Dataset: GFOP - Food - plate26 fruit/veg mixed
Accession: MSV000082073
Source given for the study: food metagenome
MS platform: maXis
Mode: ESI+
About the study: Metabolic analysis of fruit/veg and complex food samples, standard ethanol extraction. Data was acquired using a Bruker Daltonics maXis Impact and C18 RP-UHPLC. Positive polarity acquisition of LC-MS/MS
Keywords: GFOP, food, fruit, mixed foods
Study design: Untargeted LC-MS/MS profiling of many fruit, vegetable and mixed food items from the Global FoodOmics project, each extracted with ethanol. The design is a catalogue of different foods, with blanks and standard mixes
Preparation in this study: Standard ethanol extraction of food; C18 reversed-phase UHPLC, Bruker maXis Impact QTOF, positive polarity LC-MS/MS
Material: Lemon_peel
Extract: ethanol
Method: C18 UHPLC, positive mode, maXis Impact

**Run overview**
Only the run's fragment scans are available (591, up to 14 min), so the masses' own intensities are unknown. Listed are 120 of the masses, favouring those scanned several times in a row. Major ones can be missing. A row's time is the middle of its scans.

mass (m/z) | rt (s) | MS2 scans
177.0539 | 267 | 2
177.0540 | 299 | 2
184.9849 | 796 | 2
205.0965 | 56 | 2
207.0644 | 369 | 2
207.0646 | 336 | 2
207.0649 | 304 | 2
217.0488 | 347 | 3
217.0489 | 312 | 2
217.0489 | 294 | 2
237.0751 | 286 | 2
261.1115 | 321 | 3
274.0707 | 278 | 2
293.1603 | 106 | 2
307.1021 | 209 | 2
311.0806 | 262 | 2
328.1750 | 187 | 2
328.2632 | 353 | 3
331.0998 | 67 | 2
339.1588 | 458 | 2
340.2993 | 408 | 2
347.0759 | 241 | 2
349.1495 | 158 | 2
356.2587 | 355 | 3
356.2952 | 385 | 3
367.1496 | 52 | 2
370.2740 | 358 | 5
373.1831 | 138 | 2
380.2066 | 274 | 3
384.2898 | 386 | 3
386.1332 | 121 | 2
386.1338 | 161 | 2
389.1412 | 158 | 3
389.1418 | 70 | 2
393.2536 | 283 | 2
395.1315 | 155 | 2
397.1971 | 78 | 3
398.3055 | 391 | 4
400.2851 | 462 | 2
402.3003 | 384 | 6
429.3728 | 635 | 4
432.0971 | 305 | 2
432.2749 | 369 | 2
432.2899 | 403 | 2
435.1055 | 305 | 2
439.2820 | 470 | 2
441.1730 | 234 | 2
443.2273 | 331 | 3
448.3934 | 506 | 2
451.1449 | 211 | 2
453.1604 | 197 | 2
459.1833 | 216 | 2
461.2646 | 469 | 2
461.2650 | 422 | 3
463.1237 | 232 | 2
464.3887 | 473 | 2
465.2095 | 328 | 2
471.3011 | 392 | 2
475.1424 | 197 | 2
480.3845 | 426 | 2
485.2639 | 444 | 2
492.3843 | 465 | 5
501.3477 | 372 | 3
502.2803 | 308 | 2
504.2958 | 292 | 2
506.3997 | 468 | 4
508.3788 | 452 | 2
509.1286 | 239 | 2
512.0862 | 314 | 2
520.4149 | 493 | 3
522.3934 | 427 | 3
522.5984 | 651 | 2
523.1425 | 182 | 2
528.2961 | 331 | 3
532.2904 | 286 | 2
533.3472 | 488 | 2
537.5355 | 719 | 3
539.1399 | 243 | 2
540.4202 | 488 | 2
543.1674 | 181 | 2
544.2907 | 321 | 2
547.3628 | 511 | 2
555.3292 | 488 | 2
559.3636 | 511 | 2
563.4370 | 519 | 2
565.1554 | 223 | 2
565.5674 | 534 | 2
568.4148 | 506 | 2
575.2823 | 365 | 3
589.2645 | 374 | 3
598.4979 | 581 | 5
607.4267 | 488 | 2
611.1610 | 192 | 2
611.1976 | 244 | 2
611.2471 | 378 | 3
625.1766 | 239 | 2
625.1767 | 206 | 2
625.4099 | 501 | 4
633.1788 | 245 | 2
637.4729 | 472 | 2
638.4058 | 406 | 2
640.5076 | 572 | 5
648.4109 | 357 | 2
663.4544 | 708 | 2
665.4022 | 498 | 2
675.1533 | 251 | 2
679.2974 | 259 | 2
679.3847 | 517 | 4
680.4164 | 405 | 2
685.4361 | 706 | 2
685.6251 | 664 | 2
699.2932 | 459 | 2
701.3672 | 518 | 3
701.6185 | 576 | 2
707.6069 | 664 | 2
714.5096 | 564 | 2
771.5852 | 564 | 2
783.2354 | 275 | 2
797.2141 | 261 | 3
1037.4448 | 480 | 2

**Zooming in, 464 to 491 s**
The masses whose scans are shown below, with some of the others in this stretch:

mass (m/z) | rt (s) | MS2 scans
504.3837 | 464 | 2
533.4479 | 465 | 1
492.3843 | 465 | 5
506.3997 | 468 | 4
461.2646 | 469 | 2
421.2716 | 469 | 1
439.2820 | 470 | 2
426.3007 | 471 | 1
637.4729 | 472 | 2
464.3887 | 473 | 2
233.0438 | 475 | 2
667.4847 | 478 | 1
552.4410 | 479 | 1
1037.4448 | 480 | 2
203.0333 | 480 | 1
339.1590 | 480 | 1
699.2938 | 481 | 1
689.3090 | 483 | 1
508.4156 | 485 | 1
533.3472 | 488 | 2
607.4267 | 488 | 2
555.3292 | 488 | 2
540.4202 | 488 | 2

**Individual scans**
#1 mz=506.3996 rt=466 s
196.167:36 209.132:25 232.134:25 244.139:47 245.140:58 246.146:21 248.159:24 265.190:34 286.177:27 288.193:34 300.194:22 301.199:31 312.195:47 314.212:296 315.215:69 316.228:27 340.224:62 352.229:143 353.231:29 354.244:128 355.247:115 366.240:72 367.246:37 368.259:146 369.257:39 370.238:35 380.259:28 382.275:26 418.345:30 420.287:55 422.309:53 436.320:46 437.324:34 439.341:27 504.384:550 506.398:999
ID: Tentative formulas, best first: C34H52NO2+ 0.52. Under C34H52NO2+: peaks explained: 436.320 C29H42NO2+, 420.287 C28H38NO2+, 418.345 C30H44N+, 382.275 C25H36NO2+, 380.259 C25H34NO2+, 368.259 C24H34NO2+, 366.240 C24H32NO2+, 354.244 C23H32NO2+, 340.224 C22H30NO2+, 316.228 C20H30NO2+, 314.212 C20H28NO2+, 312.195 C20H26NO2+, 300.194 C19H26NO2+, 288.193 C18H26NO2+, 286.177 C18H24NO2+, 232.134 C14H18NO2+, 209.132 C16H17+, 196.167 C12H22NO+. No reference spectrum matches.

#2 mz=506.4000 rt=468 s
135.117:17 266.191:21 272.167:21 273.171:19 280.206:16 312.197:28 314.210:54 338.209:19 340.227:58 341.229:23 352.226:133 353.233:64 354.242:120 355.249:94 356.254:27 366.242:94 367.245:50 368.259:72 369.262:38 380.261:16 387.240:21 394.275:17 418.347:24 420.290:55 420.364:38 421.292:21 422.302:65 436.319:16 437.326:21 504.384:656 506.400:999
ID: Tentative formulas, best first: C34H52NO2+ 0.58. Under C34H52NO2+: fragment formulas: 422.302 C28H40NO2+, 420.364 C30H46N+, 420.290 C28H38NO2+, 368.259 C24H34NO2+, 366.242 C24H32NO2+, 354.242 C23H32NO2+, 352.226 C23H30NO2+, 340.227 C22H30NO2+, 314.210 C20H28NO2+. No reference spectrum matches.

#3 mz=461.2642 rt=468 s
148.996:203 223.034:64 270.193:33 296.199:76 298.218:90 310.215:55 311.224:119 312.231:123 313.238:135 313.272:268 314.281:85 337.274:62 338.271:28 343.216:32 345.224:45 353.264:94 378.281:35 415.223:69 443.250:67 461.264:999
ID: Tentatively CCCCCCCCCCCCCCCC(=O)OCC(O)COP(=O)(O)OCC or a related isomer (C21H43O7P, [M+Na]+). (p = 0.63). Class: Glycerophospholipids. This scan alone may not settle the call.
Peak formulas, by exact mass:
- 461.264: C21H43NaO7P+ (precursor)
- 443.250: C21H41NaO6P+ loss of H2O
- 415.223: C19H37NaO6P+ loss of C2H6O
- 353.264: C19H38NaO4+
- 313.272: C19H37O3+
- 313.238: C18H33O4+
- 223.034: C5H13NaO6P+
- 148.996: C2H7NaO4P+

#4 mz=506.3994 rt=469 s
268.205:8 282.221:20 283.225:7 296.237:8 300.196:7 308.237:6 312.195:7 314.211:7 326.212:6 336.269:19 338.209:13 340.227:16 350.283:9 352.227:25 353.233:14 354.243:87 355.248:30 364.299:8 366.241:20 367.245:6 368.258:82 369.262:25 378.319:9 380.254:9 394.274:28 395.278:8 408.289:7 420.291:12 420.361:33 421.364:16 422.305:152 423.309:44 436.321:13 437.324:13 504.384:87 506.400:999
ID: Tentative formulas, best first: C34H52NO2+ 0.71. Under C34H52NO2+: fragment formulas: 436.321 C29H42NO2+, 422.305 C28H40NO2+, 420.361 C30H46N+, 420.291 C28H38NO2+, 408.289 C27H38NO2+, 394.274 C26H36NO2+, 380.254 C25H34NO2+, 368.258 C24H34NO2+, 366.241 C24H32NO2+, 364.299 C26H38N+, 354.243 C23H32NO2+, 352.227 C23H30NO2+, 350.283 C25H36N+, 340.227 C22H30NO2+, 338.209 C22H28NO2+, 336.269 C24H34N+, 314.211 C20H28NO2+, 312.195 C20H26NO2+, 308.237 C22H30N+, 300.196 C19H26NO2+, 296.237 C21H30N+, 282.221 C20H28N+, 268.205 C19H26N+. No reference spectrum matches.

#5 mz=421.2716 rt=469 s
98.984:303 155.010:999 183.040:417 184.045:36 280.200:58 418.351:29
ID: Ion formula probably C21H42O6P+. (p = 0.58).
Peak formulas, by exact mass:
- 183.040: C5H12O5P+
- 155.010: C3H8O5P+
- 98.984: H4O4P+

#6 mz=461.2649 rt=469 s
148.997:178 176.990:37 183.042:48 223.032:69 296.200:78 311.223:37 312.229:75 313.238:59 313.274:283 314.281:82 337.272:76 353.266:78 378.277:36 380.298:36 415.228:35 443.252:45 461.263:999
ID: Tentatively CCCCCCCCCCCCCCCC(=O)OCC(O)COP(=O)(O)OCC or a related isomer (C21H43O7P, [M+Na]+). (p = 0.66). Class: Glycerophospholipids.
Peak formulas, by exact mass:
- 461.263: C21H43NaO7P+ (precursor)
- 443.252: C21H41NaO6P+ loss of H2O
- 337.272: C19H38NaO3+
- 313.274: C19H37O3+
- 313.238: C18H33O4+
- 223.032: C5H13NaO6P+
- 148.997: C2H7NaO4P+

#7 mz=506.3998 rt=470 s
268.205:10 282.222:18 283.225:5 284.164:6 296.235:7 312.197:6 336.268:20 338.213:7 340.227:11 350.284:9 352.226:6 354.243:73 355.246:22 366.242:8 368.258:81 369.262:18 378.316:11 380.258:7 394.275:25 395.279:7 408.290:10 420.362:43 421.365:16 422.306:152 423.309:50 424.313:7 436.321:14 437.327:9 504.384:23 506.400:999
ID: Tentative formulas, best first: C34H52NO2+ 0.64. Under C34H52NO2+: fragments: 436.321 C29H42NO2+, 422.306 C28H40NO2+, 420.362 C30H46N+, 408.290 C27H38NO2+, 394.275 C26H36NO2+, 380.258 C25H34NO2+, 378.316 C27H40N+, 368.258 C24H34NO2+, 366.242 C24H32NO2+, 354.243 C23H32NO2+, 352.226 C23H30NO2+, 350.284 C25H36N+, 340.227 C22H30NO2+, 336.268 C24H34N+, 296.235 C21H30N+, 282.222 C20H28N+, 268.205 C19H26N+. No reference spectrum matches.

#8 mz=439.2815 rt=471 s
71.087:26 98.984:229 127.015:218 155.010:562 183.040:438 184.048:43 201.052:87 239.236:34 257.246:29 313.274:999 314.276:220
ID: Elutes with scan 3, and the two masses fit one molecule, C21H43O7P, as [M+Na]+ there and [M+H]+ here. Tentatively CCCCCCCCCCCCCCCC(=O)OCC(O)COP(=O)(O)OCC or a related isomer (C21H43O7P, [M+H]+). (p = 0.69). Class: Glycerophospholipids.
Peak formulas, by exact mass:
- 313.274: C19H37O3+
- 201.052: C5H14O6P+
- 183.040: C5H12O5P+
- 155.010: C3H8O5P+
- 127.015: C2H8O4P+
- 98.984: H4O4P+

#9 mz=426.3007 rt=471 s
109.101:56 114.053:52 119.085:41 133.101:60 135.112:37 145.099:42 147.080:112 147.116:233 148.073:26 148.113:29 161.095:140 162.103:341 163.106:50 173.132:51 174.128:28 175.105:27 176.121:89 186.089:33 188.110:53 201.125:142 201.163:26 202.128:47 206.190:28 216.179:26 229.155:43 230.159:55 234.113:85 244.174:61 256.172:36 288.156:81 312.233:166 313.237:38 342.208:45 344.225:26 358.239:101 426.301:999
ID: Mass differences fit C5H8 to 358.239. By mass alone: 174.128 C12H16N+, 173.132 C13H17+, 135.112 C5H15N2O2+, 133.101 C10H13+, 119.085 C9H11+, 109.101 C8H13+. No formula scored well. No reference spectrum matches.

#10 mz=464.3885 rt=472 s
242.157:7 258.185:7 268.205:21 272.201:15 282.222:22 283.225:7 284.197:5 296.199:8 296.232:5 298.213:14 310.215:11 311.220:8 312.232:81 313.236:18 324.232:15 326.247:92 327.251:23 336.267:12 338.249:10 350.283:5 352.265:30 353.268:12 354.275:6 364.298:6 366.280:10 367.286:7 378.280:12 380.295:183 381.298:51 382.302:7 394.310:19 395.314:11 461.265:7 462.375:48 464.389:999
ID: Ion C32H50NO+, likely [M+H]+ of C32H49NO; structure open. (p = 0.73).
Peak formulas, by exact mass:
- 464.389: C32H50NO+ (precursor)
- 394.310: C27H40NO+ loss of C5H10
- 380.295: C26H38NO+ loss of C6H12
- 378.280: C26H36NO+ loss of C6H14
- 366.280: C25H36NO+ loss of C7H14
- 352.265: C24H34NO+
- 338.249: C23H32NO+
- 336.267: C24H34N+
- 326.247: C22H32NO+
- 324.232: C22H30NO+
- 312.232: C21H30NO+
- 310.215: C21H28NO+
- 298.213: C20H28NO+
- 296.199: C20H26NO+
- 282.222: C20H28N+
- 272.201: C18H26NO+
- 268.205: C19H26N+

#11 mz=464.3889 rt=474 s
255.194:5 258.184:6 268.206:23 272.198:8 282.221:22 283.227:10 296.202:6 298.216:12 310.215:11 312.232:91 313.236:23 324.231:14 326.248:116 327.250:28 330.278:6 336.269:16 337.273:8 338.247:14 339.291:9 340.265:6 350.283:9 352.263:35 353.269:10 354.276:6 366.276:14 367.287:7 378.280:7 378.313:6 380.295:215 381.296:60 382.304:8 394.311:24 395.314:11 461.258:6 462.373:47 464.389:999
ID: Ion C32H50NO+, likely [M+H]+ of C32H49NO; structure open. (p = 0.73).
Peak formulas, by exact mass:
- 464.389: C32H50NO+ (precursor)
- 394.311: C27H40NO+ loss of C5H10
- 380.295: C26H38NO+ loss of C6H12
- 366.276: C25H36NO+ loss of C7H14
- 352.263: C24H34NO+
- 338.247: C23H32NO+
- 336.269: C24H34N+
- 326.248: C22H32NO+
- 324.231: C22H30NO+
- 312.232: C21H30NO+
- 310.215: C21H28NO+
- 298.216: C20H28NO+
- 282.221: C20H28N+
- 268.206: C19H26N+

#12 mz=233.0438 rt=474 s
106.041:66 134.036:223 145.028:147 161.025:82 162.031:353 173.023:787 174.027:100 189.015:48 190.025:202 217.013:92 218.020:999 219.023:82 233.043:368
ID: Ion formula C12H9O5+; adduct and structure open. (p = 1.00). Class: Coumarins and derivatives.
Peak formulas, by exact mass:
- 233.043: C12H9O5+ (precursor)
- 145.028: C9H5O2+ loss of C3H4O3

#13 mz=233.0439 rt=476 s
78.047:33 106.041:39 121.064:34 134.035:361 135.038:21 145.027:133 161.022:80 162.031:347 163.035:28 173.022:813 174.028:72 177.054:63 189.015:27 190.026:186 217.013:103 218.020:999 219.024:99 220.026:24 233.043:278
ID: Ion formula C12H9O5+; adduct and structure open. (p = 1.00). Class: Coumarins and derivatives.
Peak formulas, by exact mass:
- 233.043: C12H9O5+ (precursor)
- 177.054: C10H9O3+ loss of C2O2
- 161.022: C9H5O3+ loss of C3H4O2
- 145.027: C9H5O2+ loss of C3H4O3

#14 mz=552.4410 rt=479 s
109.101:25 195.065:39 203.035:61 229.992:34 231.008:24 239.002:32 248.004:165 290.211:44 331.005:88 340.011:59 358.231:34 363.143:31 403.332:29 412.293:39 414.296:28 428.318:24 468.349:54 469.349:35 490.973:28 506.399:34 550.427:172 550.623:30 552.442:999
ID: Mass differences fit C2H6O to 506.399. By mass alone: 109.101 C8H13+. No formula scored well. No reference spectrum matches.

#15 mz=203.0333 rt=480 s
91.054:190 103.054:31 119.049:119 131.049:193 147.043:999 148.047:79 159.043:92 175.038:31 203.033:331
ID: Ion formula C11H7O4+; adduct and structure open. (p = 1.00). Class: Coumarins and derivatives.
Peak formulas, by exact mass:
- 203.033: C11H7O4+ (precursor)
- 159.043: C10H7O2+ loss of CO2
- 147.043: C9H7O2+ loss of C2O2
- 131.049: C9H7O+ loss of C2O3
- 119.049: C8H7O+ loss of C3O3

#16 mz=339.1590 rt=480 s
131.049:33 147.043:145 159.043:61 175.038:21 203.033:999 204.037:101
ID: [M+H]+ of C21H22O4, probably Bergamottin, CC(C)=CCCC(C)=CCOc1c2ccoc2cc2oc(=O)ccc12. (p = 0.72).
Candidates for C21H22O4 [M+H]+, with the chance of each:
- Bergamottin, CC(C)=CCCC(C)=CCOc1c2ccoc2cc2oc(=O)ccc12 (0.72)
- none of these (0.28)
Peak formulas, by exact mass:
- 203.033: C11H7O4+ (piece *Oc1c2ccoc2cc2oc(=O)ccc12)
- 159.043: C10H7O2+
- 147.043: C9H7O2+

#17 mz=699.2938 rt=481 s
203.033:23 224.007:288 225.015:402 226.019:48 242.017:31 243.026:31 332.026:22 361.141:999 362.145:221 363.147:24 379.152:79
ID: Comes out with scan 16, and together they fit one molecule, C21H22O4, as [M+H]+ there and [2M+Na]+ here. That would make the ion C42H44NaO8+.
Peak formulas, by exact mass:
- 225.015: C11H6NaO4+

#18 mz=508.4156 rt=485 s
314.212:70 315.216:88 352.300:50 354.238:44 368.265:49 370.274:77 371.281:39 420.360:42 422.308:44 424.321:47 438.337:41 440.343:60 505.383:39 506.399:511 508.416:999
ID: Tentative formulas, best first: C34H54NO2+ 0.63. Under C34H54NO2+: fragment formulas: 438.337 C29H44NO2+, 424.321 C28H42NO2+, 420.360 C30H46N+, 370.274 C24H36NO2+, 352.300 C25H38N+, 314.212 C20H28NO2+. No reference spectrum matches.

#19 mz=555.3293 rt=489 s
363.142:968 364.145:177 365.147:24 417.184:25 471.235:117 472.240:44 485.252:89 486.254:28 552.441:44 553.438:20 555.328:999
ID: Tentative formulas, best first: C26H52O10P+ 0.22; C31H48NaO7+ 0.19. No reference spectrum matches.

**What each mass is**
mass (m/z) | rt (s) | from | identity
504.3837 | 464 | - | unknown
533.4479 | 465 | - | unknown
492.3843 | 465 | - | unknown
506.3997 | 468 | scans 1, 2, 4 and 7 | unknown
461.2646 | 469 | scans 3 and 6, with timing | probably [M+Na]+ of the molecule that gives 439.2820 (tentatively CCCCCCCCCCCCCCCC(=O)OCC(O)COP(=O)(O)OCC or an isomer)
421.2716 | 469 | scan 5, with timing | probably [M+H-H2O]+ of the molecule that gives 439.2820 (tentatively CCCCCCCCCCCCCCCC(=O)OCC(O)COP(=O)(O)OCC or an isomer)
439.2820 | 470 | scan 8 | tentatively CCCCCCCCCCCCCCCC(=O)OCC(O)COP(=O)(O)OCC or an isomer, C21H43O7P [M+H]+
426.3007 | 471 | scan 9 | unknown
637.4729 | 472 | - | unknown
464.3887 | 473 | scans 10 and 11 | probably C32H49NO [M+H]+
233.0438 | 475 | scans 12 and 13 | C12H9O5+
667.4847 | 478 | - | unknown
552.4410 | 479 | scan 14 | unknown
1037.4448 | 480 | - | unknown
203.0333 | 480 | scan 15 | C11H7O4+
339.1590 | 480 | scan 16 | likely Bergamottin, C21H22O4 [M+H]+
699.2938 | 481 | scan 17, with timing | probably [2M+Na]+ of the molecule that gives 339.1590 (likely Bergamottin)
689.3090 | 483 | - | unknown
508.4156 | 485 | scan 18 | unknown
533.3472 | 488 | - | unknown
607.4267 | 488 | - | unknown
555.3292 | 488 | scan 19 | unknown
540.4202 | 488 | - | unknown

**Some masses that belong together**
- At 470 s, 3 masses probably come from one molecule, tentatively CCCCCCCCCCCCCCCC(=O)OCC(O)COP(=O)(O)OCC or an isomer (C21H43O7P): 439.2820 [M+H]+, 461.2646 [M+Na]+ and 421.2716 [M+H-H2O]+.
- At 480 s, 2 masses probably come from one molecule, likely Bergamottin (C21H22O4): 339.1590 [M+H]+ and 699.2938 [2M+Na]+.